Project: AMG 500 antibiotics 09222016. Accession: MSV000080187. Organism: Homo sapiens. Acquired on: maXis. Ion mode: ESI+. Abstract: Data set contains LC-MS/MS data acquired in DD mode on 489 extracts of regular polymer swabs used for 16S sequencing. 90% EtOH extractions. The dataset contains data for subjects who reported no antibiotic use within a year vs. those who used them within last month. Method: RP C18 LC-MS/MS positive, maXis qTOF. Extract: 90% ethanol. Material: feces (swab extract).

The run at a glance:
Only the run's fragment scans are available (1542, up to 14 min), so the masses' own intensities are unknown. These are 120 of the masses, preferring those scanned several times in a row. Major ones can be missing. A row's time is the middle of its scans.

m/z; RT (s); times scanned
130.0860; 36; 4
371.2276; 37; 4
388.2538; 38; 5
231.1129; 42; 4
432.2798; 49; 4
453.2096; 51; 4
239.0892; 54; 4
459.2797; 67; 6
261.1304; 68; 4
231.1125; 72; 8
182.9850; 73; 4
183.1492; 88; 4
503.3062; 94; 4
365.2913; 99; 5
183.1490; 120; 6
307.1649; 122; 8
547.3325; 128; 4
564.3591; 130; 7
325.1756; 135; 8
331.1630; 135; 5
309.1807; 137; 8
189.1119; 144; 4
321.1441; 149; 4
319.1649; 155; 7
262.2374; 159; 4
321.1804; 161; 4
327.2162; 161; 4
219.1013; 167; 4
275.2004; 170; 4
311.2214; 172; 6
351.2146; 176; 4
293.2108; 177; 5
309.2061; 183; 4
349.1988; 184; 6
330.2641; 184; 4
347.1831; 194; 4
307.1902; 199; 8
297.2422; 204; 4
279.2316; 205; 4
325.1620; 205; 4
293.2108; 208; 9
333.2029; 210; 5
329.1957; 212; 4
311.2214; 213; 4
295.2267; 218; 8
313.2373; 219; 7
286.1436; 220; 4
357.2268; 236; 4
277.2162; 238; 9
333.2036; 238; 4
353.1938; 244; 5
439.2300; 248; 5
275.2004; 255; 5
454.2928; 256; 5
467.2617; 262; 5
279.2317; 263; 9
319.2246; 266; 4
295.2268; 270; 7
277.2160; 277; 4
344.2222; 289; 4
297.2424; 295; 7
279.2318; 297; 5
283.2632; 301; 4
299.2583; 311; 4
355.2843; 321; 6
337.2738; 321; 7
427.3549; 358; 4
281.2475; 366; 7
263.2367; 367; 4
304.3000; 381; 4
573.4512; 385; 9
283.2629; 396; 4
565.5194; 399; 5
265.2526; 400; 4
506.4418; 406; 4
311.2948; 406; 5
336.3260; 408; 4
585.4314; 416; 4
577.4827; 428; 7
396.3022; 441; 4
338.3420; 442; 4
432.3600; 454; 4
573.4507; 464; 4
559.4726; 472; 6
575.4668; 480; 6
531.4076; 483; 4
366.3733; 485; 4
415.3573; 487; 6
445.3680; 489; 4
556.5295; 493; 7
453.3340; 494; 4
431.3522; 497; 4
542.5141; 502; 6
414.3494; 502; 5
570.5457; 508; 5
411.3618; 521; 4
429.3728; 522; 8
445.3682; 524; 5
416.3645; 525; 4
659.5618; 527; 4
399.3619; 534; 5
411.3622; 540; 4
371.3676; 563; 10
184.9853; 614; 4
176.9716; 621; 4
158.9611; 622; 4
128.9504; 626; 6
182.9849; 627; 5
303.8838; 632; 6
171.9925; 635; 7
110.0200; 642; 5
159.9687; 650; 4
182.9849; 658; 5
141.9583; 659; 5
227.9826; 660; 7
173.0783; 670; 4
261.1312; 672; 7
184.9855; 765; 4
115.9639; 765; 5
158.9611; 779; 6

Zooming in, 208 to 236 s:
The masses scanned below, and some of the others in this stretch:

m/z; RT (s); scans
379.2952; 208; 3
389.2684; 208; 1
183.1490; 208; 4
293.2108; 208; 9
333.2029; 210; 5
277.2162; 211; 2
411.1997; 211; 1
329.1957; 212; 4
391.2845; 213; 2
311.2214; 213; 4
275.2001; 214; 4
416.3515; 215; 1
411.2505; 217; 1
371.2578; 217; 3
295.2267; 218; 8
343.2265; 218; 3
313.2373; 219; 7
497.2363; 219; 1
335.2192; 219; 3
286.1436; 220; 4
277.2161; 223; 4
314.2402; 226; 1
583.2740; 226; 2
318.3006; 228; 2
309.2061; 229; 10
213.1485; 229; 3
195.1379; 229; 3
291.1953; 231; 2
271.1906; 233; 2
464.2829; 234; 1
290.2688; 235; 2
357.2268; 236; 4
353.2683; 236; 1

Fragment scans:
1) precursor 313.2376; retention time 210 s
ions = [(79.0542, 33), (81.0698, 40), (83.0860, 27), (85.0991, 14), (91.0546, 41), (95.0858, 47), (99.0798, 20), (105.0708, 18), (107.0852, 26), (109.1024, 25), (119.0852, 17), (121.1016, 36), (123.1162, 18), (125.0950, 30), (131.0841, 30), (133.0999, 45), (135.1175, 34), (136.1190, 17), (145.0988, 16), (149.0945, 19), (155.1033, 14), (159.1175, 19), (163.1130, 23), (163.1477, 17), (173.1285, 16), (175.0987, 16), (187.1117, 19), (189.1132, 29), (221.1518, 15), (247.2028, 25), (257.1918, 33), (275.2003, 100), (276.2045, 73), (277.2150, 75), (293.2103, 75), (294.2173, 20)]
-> C18H33O4+; most likely C18H32O4 as [M+H]+. No structure assigned.

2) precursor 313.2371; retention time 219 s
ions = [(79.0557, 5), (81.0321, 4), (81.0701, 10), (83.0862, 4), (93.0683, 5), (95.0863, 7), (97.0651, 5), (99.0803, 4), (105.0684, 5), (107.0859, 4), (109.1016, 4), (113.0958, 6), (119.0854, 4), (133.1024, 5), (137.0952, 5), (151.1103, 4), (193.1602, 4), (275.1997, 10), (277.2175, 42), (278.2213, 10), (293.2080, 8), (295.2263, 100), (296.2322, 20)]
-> Composition C18H33O4+; not identified further. This ion alone may not settle the call. Confidence 0.98.
Annotated peaks:
- 295.2263 C18H31O3+ loss of H2O
- 137.0952 C9H13O+
- 119.0854 C9H11+
- 113.0958 C7H13O+
- 109.1016 C8H13+
- 107.0859 C8H11+
- 99.0803 C6H11O+
- 97.0651 C6H9O+
- 95.0863 C7H11+
- 83.0862 C6H11+
- 81.0701 C6H9+

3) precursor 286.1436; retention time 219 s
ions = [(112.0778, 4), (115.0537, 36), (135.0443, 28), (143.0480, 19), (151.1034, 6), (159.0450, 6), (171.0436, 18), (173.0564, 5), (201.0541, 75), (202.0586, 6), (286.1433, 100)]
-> Neutral formula C17H19NO3 ([M+H]+); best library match Piperine, SMILES O=C(C=CC=Cc1ccc2c(c1)OCO2)N1CCCCC1. A positional isomer or stereoisomer could give the same spectrum. Compound class: Alkaloids and derivatives.
Annotated peaks:
- 286.1433 C17H20NO3+ (precursor)
- 201.0541 C12H9O3+ from *C(=O)C=CC=Cc1ccc2c(c1)OCO2
- 171.0436 C11H7O2+
- 143.0480 C10H7O+
- 135.0443 C8H7O2+
- 115.0537 C9H7+

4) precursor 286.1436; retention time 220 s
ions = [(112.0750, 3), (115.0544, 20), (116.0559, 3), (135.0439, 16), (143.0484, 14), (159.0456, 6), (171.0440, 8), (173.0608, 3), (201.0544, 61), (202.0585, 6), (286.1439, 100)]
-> Piperine, C17H19NO3, [M+H]+, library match (level 2). SMILES C1CCN(C(=O)C=CC=Cc2ccc3c(c2)OCO3)CC1. Compound class: Alkaloids and derivatives.
Annotated peaks:
- 286.1439 C17H20NO3+ (precursor)
- 201.0544 C12H9O3+ from *C(=O)C=CC=Cc1ccc2c(c1)OCO2
- 171.0440 C11H7O2+
- 143.0484 C10H7O+
- 135.0439 C8H7O2+
- 115.0544 C9H7+
- 112.0750 C6H10NO+ from *C(=O)N1CCCCC1

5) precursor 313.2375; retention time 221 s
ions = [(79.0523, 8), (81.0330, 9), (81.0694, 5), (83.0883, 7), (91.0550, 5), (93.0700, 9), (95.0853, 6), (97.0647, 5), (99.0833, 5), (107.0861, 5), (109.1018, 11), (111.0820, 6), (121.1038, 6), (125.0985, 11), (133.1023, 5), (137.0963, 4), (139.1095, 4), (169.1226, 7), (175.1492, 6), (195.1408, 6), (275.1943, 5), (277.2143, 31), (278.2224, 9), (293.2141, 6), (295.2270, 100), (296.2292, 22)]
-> Composition C18H33O4+; not identified further. This ion alone may not settle the call. Confidence 0.93.
Annotated peaks:
- 295.2270 C18H31O3+ loss of H2O
- 277.2143 C18H29O2+ loss of 2 H2O
- 169.1226 C10H17O2+
- 137.0963 C9H13O+
- 109.1018 C8H13+
- 107.0861 C8H11+
- 97.0647 C6H9O+
- 95.0853 C7H11+
- 93.0700 C7H9+
- 81.0694 C6H9+
- 81.0330 C5H5O+

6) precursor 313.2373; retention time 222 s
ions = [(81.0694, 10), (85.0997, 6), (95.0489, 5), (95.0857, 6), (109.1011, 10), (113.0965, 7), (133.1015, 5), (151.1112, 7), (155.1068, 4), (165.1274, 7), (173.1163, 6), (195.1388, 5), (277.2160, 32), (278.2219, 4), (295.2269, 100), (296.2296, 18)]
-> C18H33O4+; most likely C18H32O4 as [M+H]+. No structure assigned. Confidence 0.79.
Annotated peaks:
- 295.2269 C18H31O3+ loss of H2O
- 277.2160 C18H29O2+ loss of 2 H2O
- 173.1163 C9H17O3+
- 165.1274 C11H17O+
- 155.1068 C9H15O2+
- 151.1112 C10H15O+
- 133.1015 C10H13+
- 113.0965 C7H13O+
- 109.1011 C8H13+
- 95.0857 C7H11+
- 95.0489 C6H7O+
- 81.0694 C6H9+

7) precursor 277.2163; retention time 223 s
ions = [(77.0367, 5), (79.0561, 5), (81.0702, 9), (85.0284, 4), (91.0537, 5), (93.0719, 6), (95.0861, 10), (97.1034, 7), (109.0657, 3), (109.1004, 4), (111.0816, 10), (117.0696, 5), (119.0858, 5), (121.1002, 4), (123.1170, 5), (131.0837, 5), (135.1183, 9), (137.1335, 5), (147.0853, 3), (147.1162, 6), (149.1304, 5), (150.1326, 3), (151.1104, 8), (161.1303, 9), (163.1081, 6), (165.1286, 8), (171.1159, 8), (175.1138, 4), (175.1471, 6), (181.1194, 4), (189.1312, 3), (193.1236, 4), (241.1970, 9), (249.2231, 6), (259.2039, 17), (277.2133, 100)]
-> This mass peaks at the same time as that of scan 1, and the two masses fit one molecule, C18H32O4, as [M+H]+ there and [M+H-2H2O]+ here. Going by this scan only: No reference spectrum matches. No formula scored well. By mass alone: 147.1162 C11H15+, 123.1170 C9H15+, 121.1002 C9H13+, 119.0858 C9H11+, 117.0696 C9H9+, 109.1004 C8H13+, 91.0537 C7H7+, 85.0284 C4H5O2+, 81.0702 C6H9+.

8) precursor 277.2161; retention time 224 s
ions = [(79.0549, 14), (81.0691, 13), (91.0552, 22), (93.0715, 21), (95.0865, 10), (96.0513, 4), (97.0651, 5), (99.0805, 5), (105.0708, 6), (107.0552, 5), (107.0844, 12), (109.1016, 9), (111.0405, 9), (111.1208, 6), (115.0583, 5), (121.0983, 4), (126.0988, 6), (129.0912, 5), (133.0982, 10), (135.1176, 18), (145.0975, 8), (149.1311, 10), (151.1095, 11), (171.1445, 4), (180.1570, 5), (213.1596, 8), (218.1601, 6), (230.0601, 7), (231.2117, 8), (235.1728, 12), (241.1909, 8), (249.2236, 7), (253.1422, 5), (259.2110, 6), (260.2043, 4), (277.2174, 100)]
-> This mass peaks at the same time as that of scan 1, and the two masses fit one molecule, C18H32O4, as [M+H]+ there and [M+H-2H2O]+ here. Going by this scan only: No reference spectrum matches. No formula scored well. By mass alone: 129.0912 C7H13O2+, 109.1016 C8H13+, 99.0805 C6H11O+, 97.0651 C6H9O+, 81.0691 C6H9+.

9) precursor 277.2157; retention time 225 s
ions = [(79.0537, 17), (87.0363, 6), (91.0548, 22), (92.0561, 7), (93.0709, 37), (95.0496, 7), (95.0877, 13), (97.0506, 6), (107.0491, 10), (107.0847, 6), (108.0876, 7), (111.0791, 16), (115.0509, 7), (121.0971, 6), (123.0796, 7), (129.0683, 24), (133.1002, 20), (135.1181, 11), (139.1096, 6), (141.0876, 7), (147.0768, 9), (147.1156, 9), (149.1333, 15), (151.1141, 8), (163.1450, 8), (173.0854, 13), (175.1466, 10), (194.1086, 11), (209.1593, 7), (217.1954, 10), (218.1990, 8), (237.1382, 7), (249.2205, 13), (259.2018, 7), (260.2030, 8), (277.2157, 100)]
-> This mass peaks at the same time as that of scan 1, and together they fit one molecule, C18H32O4, as [M+H]+ there and [M+H-2H2O]+ here. The ion is then C18H29O2+.

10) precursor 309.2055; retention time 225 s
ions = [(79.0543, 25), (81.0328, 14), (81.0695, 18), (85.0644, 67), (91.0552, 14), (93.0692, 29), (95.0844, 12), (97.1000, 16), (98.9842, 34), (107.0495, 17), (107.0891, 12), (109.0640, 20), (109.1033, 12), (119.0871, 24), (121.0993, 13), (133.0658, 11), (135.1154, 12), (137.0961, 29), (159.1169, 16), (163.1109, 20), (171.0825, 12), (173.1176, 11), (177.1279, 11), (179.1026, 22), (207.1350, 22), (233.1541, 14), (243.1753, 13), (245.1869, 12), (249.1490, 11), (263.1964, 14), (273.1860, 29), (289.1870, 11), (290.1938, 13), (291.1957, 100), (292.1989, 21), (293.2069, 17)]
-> Composition C18H29O4+; not identified further. Confidence 0.97.
Annotated peaks:
- 291.1957 C18H27O3+ loss of H2O
- 249.1490 C15H21O3+ loss of C3H8O
- 233.1541 C15H21O2+ loss of C3H8O2
- 177.1279 C12H17O+
- 173.1176 C9H17O3+
- 163.1109 C11H15O+
- 159.1169 C12H15+
- 137.0961 C9H13O+
- 109.0640 C7H9O+
- 107.0495 C7H7O+
- 97.1000 C7H13+
- 95.0844 C7H11+
- 93.0692 C7H9+
- 85.0644 C5H9O+
- 81.0695 C6H9+
- 81.0328 C5H5O+
- 79.0543 C6H7+

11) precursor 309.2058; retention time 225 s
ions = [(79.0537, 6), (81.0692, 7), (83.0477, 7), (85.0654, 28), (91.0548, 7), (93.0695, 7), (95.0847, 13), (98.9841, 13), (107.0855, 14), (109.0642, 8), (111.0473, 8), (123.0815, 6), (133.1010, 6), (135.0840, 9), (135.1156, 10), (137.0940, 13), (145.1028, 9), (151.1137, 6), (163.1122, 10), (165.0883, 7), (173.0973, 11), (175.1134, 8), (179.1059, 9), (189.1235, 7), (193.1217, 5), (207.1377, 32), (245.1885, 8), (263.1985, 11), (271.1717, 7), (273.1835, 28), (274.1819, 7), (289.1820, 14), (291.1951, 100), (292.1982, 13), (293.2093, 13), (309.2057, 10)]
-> Composition C18H29O4+; not identified further. Confidence 0.99.
Annotated peaks:
- 309.2057 C18H29O4+ (precursor)
- 291.1951 C18H27O3+ loss of H2O
- 273.1835 C18H25O2+ loss of 2 H2O
- 245.1885 C17H25O+ loss of CH2O2 + H2O
- 207.1377 C13H19O2+
- 193.1217 C12H17O2+
- 179.1059 C11H15O2+
- 163.1122 C11H15O+
- 135.1156 C10H15+
- 133.1010 C10H13+
- 109.0642 C7H9O+
- 107.0855 C8H11+
- 95.0847 C7H11+
- 93.0695 C7H9+
- 91.0548 C7H7+
- 85.0654 C5H9O+
- 81.0692 C6H9+
- 79.0537 C6H7+

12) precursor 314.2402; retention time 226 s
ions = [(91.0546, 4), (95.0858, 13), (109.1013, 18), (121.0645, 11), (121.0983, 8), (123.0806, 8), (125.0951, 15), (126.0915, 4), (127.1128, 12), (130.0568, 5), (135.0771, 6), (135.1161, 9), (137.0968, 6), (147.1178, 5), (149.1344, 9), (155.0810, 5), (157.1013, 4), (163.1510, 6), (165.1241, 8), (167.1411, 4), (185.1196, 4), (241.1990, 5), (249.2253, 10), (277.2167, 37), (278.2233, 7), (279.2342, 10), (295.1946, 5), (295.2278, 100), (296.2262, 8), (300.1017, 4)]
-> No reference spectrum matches. No formula scored well. By mass alone: 109.1013 C8H13+, 95.0858 C7H11+.

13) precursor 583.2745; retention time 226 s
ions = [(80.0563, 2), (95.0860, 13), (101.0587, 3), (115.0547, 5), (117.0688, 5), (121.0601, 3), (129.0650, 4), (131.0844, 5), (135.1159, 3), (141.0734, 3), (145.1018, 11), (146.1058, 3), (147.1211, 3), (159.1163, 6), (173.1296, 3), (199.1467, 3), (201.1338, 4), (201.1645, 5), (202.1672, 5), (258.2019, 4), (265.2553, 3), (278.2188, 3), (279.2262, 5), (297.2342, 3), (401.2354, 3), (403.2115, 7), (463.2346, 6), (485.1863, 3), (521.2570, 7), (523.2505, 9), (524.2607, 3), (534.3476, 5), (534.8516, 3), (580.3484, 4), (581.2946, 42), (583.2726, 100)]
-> Ion formula probably C29H43O12+. A better scan would help confirm this.

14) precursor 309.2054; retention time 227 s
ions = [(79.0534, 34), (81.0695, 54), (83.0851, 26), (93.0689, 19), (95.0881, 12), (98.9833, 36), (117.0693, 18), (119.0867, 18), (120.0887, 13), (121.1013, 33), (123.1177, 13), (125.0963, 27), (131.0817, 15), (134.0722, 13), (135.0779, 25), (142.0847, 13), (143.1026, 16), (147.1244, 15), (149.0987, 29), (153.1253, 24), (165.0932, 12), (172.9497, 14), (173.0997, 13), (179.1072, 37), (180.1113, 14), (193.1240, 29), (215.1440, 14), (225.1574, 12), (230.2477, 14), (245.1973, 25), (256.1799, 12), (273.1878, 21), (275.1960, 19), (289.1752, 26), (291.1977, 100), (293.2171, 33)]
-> Ion formula probably C18H29O4+.

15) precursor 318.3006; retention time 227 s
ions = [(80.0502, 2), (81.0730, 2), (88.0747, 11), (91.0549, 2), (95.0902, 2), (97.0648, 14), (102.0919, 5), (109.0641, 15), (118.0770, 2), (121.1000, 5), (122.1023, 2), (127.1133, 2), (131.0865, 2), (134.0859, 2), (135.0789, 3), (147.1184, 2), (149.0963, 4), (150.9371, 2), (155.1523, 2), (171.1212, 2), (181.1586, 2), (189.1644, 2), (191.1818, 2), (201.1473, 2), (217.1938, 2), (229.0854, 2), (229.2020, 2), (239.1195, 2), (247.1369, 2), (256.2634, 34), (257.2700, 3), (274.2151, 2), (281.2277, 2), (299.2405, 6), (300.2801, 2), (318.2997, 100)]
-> Ion formula probably C18H40NO3+. Confidence 0.86.
Annotated peaks:
- 318.2997 C18H40NO3+ (precursor)
- 256.2634 C16H34NO+ loss of C2H6O2
- 121.1000 C9H13+
- 109.0641 C7H9O+
- 102.0919 C5H12NO+
- 97.0648 C6H9O+
- 91.0549 C7H7+
- 88.0747 C4H10NO+
- 80.0502 C5H6N+

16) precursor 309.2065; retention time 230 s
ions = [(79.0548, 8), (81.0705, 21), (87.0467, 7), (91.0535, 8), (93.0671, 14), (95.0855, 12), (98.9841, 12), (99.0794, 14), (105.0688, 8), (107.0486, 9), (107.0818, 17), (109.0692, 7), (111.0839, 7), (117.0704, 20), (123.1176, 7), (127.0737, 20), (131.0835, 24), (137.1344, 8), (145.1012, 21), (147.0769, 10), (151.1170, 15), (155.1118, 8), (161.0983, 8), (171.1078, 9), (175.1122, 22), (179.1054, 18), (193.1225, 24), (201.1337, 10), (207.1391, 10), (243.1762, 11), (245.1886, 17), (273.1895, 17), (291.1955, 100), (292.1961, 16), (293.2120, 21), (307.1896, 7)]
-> Composition C18H29O4+; not identified further. Confidence 0.93.
Candidates for C18H28O4 [M+H]+, with the chance of each:
- CCC=CCC1=C(CCCCCCCC(=O)O)CC(O)C1=O: 0.07
- 16-B1-PhytoP (LMFA02030004), CCC(O)C=CC1=C(CCCCCCCC(=O)O)C(=O)CC1: 0.05
- something else: 0.88
Annotated peaks:
- 291.1955 C18H27O3+ loss of H2O
- 245.1886 C17H25O+ loss of CH2O2 + H2O
- 193.1225 C12H17O2+
- 179.1054 C11H15O2+
- 175.1122 C12H15O+
- 145.1012 C11H13+
- 117.0704 C9H9+
- 107.0486 C7H7O+
- 105.0688 C8H9+
- 99.0794 C6H11O+
- 95.0855 C7H11+
- 91.0535 C7H7+
- 81.0705 C6H9+
- 79.0548 C6H7+

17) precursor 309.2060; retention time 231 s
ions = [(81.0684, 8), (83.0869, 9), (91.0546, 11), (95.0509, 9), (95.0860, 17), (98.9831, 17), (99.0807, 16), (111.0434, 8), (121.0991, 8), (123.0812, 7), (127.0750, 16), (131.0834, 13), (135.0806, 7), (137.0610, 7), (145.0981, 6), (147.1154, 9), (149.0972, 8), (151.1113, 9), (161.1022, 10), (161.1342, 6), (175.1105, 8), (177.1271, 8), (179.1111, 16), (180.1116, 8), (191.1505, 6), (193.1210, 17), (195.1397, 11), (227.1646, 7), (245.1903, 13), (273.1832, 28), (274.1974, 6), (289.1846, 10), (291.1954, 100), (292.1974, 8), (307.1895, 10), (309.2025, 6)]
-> Composition C18H29O4+; not identified further. Confidence 0.99.
Annotated peaks:
- 309.2025 C18H29O4+ (precursor)
- 291.1954 C18H27O3+ loss of H2O
- 273.1832 C18H25O2+ loss of 2 H2O
- 245.1903 C17H25O+ loss of CH2O2 + H2O
- 227.1646 C13H23O3+ loss of C5H6O
- 193.1210 C12H17O2+
- 177.1271 C12H17O+
- 175.1105 C12H15O+
- 151.1113 C10H15O+
- 135.0806 C9H11O+
- 127.0750 C7H11O2+
- 111.0434 C6H7O2+
- 99.0807 C6H11O+
- 95.0860 C7H11+
- 91.0546 C7H7+

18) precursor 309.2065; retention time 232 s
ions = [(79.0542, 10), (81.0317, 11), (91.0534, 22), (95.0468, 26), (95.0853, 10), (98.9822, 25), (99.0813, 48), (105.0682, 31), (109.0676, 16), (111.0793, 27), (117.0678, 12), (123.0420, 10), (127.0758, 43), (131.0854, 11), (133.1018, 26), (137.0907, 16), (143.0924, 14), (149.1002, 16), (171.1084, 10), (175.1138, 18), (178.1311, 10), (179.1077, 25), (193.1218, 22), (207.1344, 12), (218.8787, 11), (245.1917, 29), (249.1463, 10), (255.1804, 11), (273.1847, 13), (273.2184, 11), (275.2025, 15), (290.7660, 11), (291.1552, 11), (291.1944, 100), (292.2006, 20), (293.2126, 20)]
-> Composition C18H29O4+; not identified further.

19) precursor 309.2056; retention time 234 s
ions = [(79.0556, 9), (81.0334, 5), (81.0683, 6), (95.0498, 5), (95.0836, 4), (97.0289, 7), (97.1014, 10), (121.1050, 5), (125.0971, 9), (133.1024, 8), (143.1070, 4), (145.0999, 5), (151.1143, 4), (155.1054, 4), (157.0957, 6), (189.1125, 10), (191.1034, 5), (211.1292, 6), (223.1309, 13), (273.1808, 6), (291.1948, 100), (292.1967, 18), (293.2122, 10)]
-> Composition C18H29O4+; not identified further. Confidence 0.98.
Annotated peaks:
- 291.1948 C18H27O3+ loss of H2O
- 189.1125 C9H17O4+
- 155.1054 C9H15O2+
- 145.0999 C11H13+
- 143.1070 C8H15O2+
- 97.1014 C7H13+
- 97.0289 C5H5O2+
- 95.0498 C6H7O+
- 81.0334 C5H5O+

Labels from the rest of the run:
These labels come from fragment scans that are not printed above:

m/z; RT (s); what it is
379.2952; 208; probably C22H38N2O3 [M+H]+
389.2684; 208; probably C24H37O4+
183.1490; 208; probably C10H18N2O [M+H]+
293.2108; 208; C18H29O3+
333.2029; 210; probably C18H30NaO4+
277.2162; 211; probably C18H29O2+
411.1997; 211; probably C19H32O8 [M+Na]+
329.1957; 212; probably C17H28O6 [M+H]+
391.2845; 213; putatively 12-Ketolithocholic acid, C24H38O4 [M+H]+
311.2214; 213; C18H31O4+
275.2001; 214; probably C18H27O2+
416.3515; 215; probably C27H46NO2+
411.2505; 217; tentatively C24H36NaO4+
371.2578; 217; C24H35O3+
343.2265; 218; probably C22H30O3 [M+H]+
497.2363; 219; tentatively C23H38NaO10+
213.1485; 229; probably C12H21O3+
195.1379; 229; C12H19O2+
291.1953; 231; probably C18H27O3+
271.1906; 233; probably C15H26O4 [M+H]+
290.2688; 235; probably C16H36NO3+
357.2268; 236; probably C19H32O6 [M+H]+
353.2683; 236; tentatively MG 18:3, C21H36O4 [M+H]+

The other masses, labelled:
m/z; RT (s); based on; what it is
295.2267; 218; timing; probably [M+H-H2O]+ of the molecule that gives 313.2373 (C18H32O4)
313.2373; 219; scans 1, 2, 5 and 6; probably C18H32O4 [M+H]+
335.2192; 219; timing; probably [M+Na]+ of the molecule that gives 313.2373 (C18H32O4)
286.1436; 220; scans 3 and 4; putatively Piperine, C17H19NO3 [M+H]+
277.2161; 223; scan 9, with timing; probably [M+H-2H2O]+ of the molecule that gives 313.2373 (C18H32O4)
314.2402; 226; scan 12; no label
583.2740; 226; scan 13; tentatively C29H43O12+
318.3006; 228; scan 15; tentatively C18H40NO3+
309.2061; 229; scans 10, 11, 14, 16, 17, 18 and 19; C18H29O4+
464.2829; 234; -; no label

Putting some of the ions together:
- At 219 s, 4 masses probably come from one molecule, C18H32O4: 313.2373 [M+H]+, 335.2192 [M+Na]+, 295.2267 [M+H-H2O]+ and 277.2161 [M+H-2H2O]+.